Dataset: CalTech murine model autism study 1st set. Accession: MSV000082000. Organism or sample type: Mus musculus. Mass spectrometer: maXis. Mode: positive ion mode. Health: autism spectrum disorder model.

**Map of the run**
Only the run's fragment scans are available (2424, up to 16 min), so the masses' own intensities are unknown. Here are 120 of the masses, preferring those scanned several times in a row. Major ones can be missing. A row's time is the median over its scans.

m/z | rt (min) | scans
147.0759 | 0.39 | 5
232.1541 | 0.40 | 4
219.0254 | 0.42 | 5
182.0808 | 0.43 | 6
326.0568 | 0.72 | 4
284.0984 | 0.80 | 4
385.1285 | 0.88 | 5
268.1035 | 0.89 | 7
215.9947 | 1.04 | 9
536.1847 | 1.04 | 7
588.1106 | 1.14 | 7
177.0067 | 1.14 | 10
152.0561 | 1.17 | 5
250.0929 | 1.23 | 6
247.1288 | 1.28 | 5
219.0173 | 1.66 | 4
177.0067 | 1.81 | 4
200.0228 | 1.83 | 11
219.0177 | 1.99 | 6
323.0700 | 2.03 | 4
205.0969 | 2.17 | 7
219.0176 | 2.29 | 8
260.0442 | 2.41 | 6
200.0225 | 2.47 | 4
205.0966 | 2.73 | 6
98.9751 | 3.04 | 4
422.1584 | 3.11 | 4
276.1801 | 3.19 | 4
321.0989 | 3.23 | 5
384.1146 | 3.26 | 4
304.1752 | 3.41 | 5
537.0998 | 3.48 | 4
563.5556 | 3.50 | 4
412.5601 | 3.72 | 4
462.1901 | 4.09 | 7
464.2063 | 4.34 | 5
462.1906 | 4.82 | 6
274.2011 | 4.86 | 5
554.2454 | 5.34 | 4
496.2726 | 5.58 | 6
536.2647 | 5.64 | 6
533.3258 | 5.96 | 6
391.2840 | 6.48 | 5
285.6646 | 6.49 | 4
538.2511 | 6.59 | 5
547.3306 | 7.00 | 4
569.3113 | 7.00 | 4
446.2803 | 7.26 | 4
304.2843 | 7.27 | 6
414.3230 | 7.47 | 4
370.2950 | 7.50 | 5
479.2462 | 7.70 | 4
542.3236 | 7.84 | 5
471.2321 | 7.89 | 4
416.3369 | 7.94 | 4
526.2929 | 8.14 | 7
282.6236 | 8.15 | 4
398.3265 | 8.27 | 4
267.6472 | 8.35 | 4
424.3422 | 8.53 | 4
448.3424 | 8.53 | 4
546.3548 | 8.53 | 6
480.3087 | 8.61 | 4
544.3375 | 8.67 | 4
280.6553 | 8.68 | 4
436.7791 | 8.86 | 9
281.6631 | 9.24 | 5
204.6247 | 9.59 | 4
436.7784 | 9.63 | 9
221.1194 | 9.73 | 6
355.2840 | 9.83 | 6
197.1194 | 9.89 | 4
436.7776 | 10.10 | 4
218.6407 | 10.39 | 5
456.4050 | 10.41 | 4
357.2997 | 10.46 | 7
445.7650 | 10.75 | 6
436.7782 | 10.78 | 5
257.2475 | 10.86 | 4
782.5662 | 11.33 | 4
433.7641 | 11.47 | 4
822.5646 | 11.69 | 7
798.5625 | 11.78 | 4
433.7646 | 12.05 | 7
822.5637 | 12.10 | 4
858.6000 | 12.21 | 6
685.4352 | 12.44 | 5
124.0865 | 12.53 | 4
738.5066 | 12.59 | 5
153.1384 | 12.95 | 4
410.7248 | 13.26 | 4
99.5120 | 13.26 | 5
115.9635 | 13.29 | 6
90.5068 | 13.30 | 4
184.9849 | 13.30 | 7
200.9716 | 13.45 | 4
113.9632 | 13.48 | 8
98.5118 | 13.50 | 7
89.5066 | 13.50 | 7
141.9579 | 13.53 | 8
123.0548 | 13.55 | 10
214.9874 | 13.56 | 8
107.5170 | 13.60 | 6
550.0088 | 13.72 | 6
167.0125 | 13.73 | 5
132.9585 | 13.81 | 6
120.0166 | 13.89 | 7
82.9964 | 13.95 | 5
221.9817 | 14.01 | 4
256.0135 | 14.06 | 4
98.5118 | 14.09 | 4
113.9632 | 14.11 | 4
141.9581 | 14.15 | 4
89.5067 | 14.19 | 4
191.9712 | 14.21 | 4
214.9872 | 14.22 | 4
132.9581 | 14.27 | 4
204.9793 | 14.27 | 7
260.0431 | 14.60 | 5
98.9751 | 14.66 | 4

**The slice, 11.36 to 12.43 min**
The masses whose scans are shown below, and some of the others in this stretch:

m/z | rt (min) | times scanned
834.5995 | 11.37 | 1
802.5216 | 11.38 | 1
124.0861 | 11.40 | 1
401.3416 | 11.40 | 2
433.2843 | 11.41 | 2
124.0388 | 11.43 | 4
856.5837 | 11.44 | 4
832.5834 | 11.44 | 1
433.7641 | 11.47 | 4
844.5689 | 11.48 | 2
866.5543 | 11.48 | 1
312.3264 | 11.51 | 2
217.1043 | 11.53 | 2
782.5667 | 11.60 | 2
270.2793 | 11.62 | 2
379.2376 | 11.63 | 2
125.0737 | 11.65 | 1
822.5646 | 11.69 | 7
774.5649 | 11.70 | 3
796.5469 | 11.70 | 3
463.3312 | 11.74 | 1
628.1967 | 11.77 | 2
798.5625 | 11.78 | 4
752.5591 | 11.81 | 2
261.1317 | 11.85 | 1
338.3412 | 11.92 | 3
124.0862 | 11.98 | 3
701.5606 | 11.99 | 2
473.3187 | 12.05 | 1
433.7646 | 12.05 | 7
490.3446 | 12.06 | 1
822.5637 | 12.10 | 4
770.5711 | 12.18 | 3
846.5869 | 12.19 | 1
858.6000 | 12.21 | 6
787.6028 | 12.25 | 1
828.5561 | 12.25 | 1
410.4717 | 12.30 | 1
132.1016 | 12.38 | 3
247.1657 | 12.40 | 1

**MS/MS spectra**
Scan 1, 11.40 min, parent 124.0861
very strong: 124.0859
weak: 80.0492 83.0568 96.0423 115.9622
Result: Composition C6H10N3+; not identified further. A better scan would help confirm this.

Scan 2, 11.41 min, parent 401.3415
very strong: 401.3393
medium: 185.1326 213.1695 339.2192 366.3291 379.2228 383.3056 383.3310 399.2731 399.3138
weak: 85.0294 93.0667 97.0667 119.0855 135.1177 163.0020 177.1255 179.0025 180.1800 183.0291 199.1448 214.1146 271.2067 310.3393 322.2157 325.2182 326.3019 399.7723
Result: Composition C27H45O2+; not identified further.

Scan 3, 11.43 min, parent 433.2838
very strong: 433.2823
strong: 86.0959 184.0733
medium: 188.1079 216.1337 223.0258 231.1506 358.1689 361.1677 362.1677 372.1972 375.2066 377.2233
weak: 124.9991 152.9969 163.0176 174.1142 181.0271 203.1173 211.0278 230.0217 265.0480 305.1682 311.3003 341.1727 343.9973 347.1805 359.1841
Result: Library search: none. No confident formula. Small ions: 86.0959 C5H12N+.

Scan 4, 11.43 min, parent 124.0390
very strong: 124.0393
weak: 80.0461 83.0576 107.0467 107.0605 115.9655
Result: Composition C6H6NO2+; not identified further. A better scan would help confirm this.

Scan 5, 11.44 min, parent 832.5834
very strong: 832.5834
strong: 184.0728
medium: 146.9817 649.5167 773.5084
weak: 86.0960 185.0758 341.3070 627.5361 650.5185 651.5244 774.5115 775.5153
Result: Best ion formula, uncertain: C46H84NNaO8P+.
Annotated peaks: m/z 86.0960 C5H12N+; m/z 146.9817 C2H5NaO4P+; m/z 773.5084 C43H75NaO8P+ (loss of C3H9N); m/z 832.5834 C46H84NNaO8P+ precursor

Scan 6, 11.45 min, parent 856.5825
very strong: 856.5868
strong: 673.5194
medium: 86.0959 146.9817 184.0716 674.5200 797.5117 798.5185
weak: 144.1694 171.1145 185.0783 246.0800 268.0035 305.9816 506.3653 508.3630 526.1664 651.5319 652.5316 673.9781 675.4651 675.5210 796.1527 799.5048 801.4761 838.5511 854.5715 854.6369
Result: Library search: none. No confident formula. Mass differences fit C3H9N to 797.5117. Small ions: 86.0959 C5H12N+.

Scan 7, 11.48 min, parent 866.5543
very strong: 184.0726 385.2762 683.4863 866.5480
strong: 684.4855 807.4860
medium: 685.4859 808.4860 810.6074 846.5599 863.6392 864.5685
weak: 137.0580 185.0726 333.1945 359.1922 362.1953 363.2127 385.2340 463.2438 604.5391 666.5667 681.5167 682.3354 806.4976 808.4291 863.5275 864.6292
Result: Best ion formula, uncertain: C45H82NNaO11P+. This ion alone may not settle the call.
Annotated peaks: m/z 362.1953 C20H28NO5+; m/z 363.2127 C19H32NaO5+; m/z 808.4860 C42H74NaO11P+•; m/z 866.5480 C45H82NNaO11P+ precursor

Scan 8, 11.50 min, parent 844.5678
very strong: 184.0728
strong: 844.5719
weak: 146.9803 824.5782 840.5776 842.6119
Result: C45H83NO11P+; most likely C45H82NO11P as [M+H]+. No structure assigned. Likely class: Glycerophospholipids.
Annotated peaks: m/z 184.0728 C5H15NO4P+; m/z 844.5719 C45H83NO11P+ precursor

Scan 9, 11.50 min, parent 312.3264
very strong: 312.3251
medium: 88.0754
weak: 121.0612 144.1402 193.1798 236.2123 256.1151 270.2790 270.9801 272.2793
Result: Best ion formula, uncertain: C20H42NO+.

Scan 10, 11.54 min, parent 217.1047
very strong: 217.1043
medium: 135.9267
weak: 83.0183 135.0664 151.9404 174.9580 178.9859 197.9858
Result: Likely inorganic or metal-containing ion. A better scan would help confirm this.

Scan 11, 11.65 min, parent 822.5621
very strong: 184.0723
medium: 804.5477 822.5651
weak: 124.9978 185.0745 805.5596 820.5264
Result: [M+H]+ of PC 38:6;O, C46H80NO9P. A better scan would help confirm this.
Annotated peaks: m/z 184.0723 C5H15NO4P+; m/z 804.5477 C46H79NO8P+ (loss of H2O); m/z 822.5651 C46H81NO9P+ precursor

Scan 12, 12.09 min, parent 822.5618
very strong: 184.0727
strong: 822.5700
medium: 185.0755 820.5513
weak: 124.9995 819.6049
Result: Probably PC 38:6;O, C46H80NO9P, as [M+H]+.
Annotated peaks: m/z 124.9995 C2H6O4P+; m/z 184.0727 C5H15NO4P+; m/z 822.5700 C46H81NO9P+ precursor

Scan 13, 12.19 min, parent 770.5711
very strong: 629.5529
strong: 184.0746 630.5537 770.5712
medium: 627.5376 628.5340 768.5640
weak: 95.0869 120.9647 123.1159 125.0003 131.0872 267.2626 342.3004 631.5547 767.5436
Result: Composition C43H81NO8P+; not identified further.

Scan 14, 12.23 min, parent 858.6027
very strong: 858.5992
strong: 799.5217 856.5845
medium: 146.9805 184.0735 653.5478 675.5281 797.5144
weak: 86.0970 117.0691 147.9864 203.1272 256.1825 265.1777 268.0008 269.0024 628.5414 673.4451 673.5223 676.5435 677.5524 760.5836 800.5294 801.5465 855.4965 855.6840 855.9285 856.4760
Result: A weak lead: PC 40:5, C48H86NO8P, [M+Na]+. A better scan would help confirm this.
Annotated peaks: m/z 86.0970 C5H12N+; m/z 117.0691 C9H9+; m/z 146.9805 C2H5NaO4P+; m/z 203.1272 C10H19O4+; m/z 799.5217 C45H77NaO8P+ (loss of C3H9N); m/z 800.5294 C45H78NaO8P+•; m/z 858.5992 C48H86NNaO8P+ precursor

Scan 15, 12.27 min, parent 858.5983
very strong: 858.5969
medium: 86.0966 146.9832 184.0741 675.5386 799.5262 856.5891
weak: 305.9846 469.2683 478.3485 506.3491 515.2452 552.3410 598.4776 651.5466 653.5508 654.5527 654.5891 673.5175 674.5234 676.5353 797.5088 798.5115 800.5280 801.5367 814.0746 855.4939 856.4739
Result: Probably PC 40:5, C48H86NO8P, as [M+Na]+.
Annotated peaks: m/z 86.0966 C5H12N+; m/z 146.9832 C4H4O4P+; m/z 676.5353 C39H76NNaO4P+; m/z 799.5262 C45H77NaO8P+ (loss of C3H9N); m/z 800.5280 C45H78NaO8P+•; m/z 801.5367 C45H79NaO8P+ (loss of C3H7N); m/z 858.5969 C48H86NNaO8P+ precursor

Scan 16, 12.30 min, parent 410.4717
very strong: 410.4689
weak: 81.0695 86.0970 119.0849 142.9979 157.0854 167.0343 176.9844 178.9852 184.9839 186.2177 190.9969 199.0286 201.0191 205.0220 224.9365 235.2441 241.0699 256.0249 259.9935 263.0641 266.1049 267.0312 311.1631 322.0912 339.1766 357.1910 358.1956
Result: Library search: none. No confident formula. Small ions: 142.9979 C5H3O5+, 119.0849 C9H11+, 86.0970 C5H12N+, 81.0695 C6H9+.

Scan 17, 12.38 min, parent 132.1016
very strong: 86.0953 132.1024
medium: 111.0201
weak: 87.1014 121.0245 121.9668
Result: Tentatively Leucine, CC(C)CC(N)C(=O)O or a related isomer (C6H13NO2, [M+H]+). A better scan would help confirm this.
Annotated peaks: m/z 86.0953 C5H12N+ (loss of CH2O2); m/z 132.1024 C6H14NO2+ precursor

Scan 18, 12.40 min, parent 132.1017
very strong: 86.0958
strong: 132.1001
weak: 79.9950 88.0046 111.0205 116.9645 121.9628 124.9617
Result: C6H14NO2+; most likely C6H13NO2 as [M+H]+. No structure assigned. A better scan would help confirm this.
Possible structures for C6H13NO2 [M+H]+ (probability): 26% Leucine, CC(C)CC(N)C(=O)O; 5% Isoleucine, CCC(C)C(N)C(=O)O; 69% not listed
Annotated peaks: m/z 86.0958 C5H12N+ (loss of CH2O2); m/z 132.1001 C6H14NO2+ precursor

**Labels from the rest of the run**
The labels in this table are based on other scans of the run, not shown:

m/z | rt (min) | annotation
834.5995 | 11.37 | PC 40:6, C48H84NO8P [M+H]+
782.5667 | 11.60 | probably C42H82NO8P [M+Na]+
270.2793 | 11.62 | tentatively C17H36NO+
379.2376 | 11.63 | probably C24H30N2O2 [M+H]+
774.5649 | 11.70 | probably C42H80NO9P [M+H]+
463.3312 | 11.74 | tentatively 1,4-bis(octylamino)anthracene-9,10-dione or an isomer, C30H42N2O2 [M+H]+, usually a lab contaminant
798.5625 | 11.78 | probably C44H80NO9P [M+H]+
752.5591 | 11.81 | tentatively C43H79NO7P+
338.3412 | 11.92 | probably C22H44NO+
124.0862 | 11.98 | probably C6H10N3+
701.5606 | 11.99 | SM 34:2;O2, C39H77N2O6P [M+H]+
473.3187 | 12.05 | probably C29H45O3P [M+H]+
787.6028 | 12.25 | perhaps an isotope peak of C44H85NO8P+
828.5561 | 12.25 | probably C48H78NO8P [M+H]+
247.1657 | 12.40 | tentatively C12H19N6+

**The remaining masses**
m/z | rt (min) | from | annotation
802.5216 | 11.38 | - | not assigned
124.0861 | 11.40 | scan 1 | probably C6H10N3+
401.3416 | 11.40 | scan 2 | probably C27H45O2+
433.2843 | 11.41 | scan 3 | not assigned
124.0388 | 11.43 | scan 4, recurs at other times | probably C6H6NO2+ (perhaps background, or a peak's tail)
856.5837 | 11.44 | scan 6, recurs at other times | not assigned (perhaps background, or a peak's tail)
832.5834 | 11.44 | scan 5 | tentatively C46H84NNaO8P+
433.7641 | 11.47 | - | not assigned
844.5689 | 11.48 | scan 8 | probably C45H82NO11P [M+H]+
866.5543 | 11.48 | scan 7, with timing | probably [M+Na]+ of the molecule that gives 844.5689 (C45H82NO11P)
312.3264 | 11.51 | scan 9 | tentatively C20H42NO+
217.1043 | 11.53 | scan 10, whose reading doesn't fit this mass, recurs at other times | not assigned (perhaps background, or a peak's tail)
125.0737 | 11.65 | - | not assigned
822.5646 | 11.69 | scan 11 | likely PC 38:6;O, C46H80NO9P [M+H]+
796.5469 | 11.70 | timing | probably [M+Na]+ of the molecule that gives 774.5649 (C42H80NO9P)
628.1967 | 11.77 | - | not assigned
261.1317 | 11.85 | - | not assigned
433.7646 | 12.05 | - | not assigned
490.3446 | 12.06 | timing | probably [M+NH4]+ of the molecule that gives 473.3187 (C29H45O3P)
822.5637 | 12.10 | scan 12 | likely PC 38:6;O, C46H80NO9P [M+H]+
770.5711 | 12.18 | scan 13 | probably C43H81NO8P+
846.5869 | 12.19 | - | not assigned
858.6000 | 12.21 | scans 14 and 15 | likely PC 40:5, C48H86NO8P [M+Na]+
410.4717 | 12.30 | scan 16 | not assigned
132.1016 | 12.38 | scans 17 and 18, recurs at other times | tentatively Leucine or an isomer, C6H13NO2 [M+H]+ (perhaps background, or a peak's tail)

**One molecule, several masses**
- At 11.48 min, 2 masses probably come from one molecule, C45H82NO11P: 844.5689 [M+H]+ and 866.5543 [M+Na]+.
- At 11.70 min, 2 masses probably come from one molecule, C42H80NO9P: 774.5649 [M+H]+ and 796.5469 [M+Na]+.
- At 12.05 min, 2 masses probably come from one molecule, C29H45O3P: 473.3187 [M+H]+ and 490.3446 [M+NH4]+.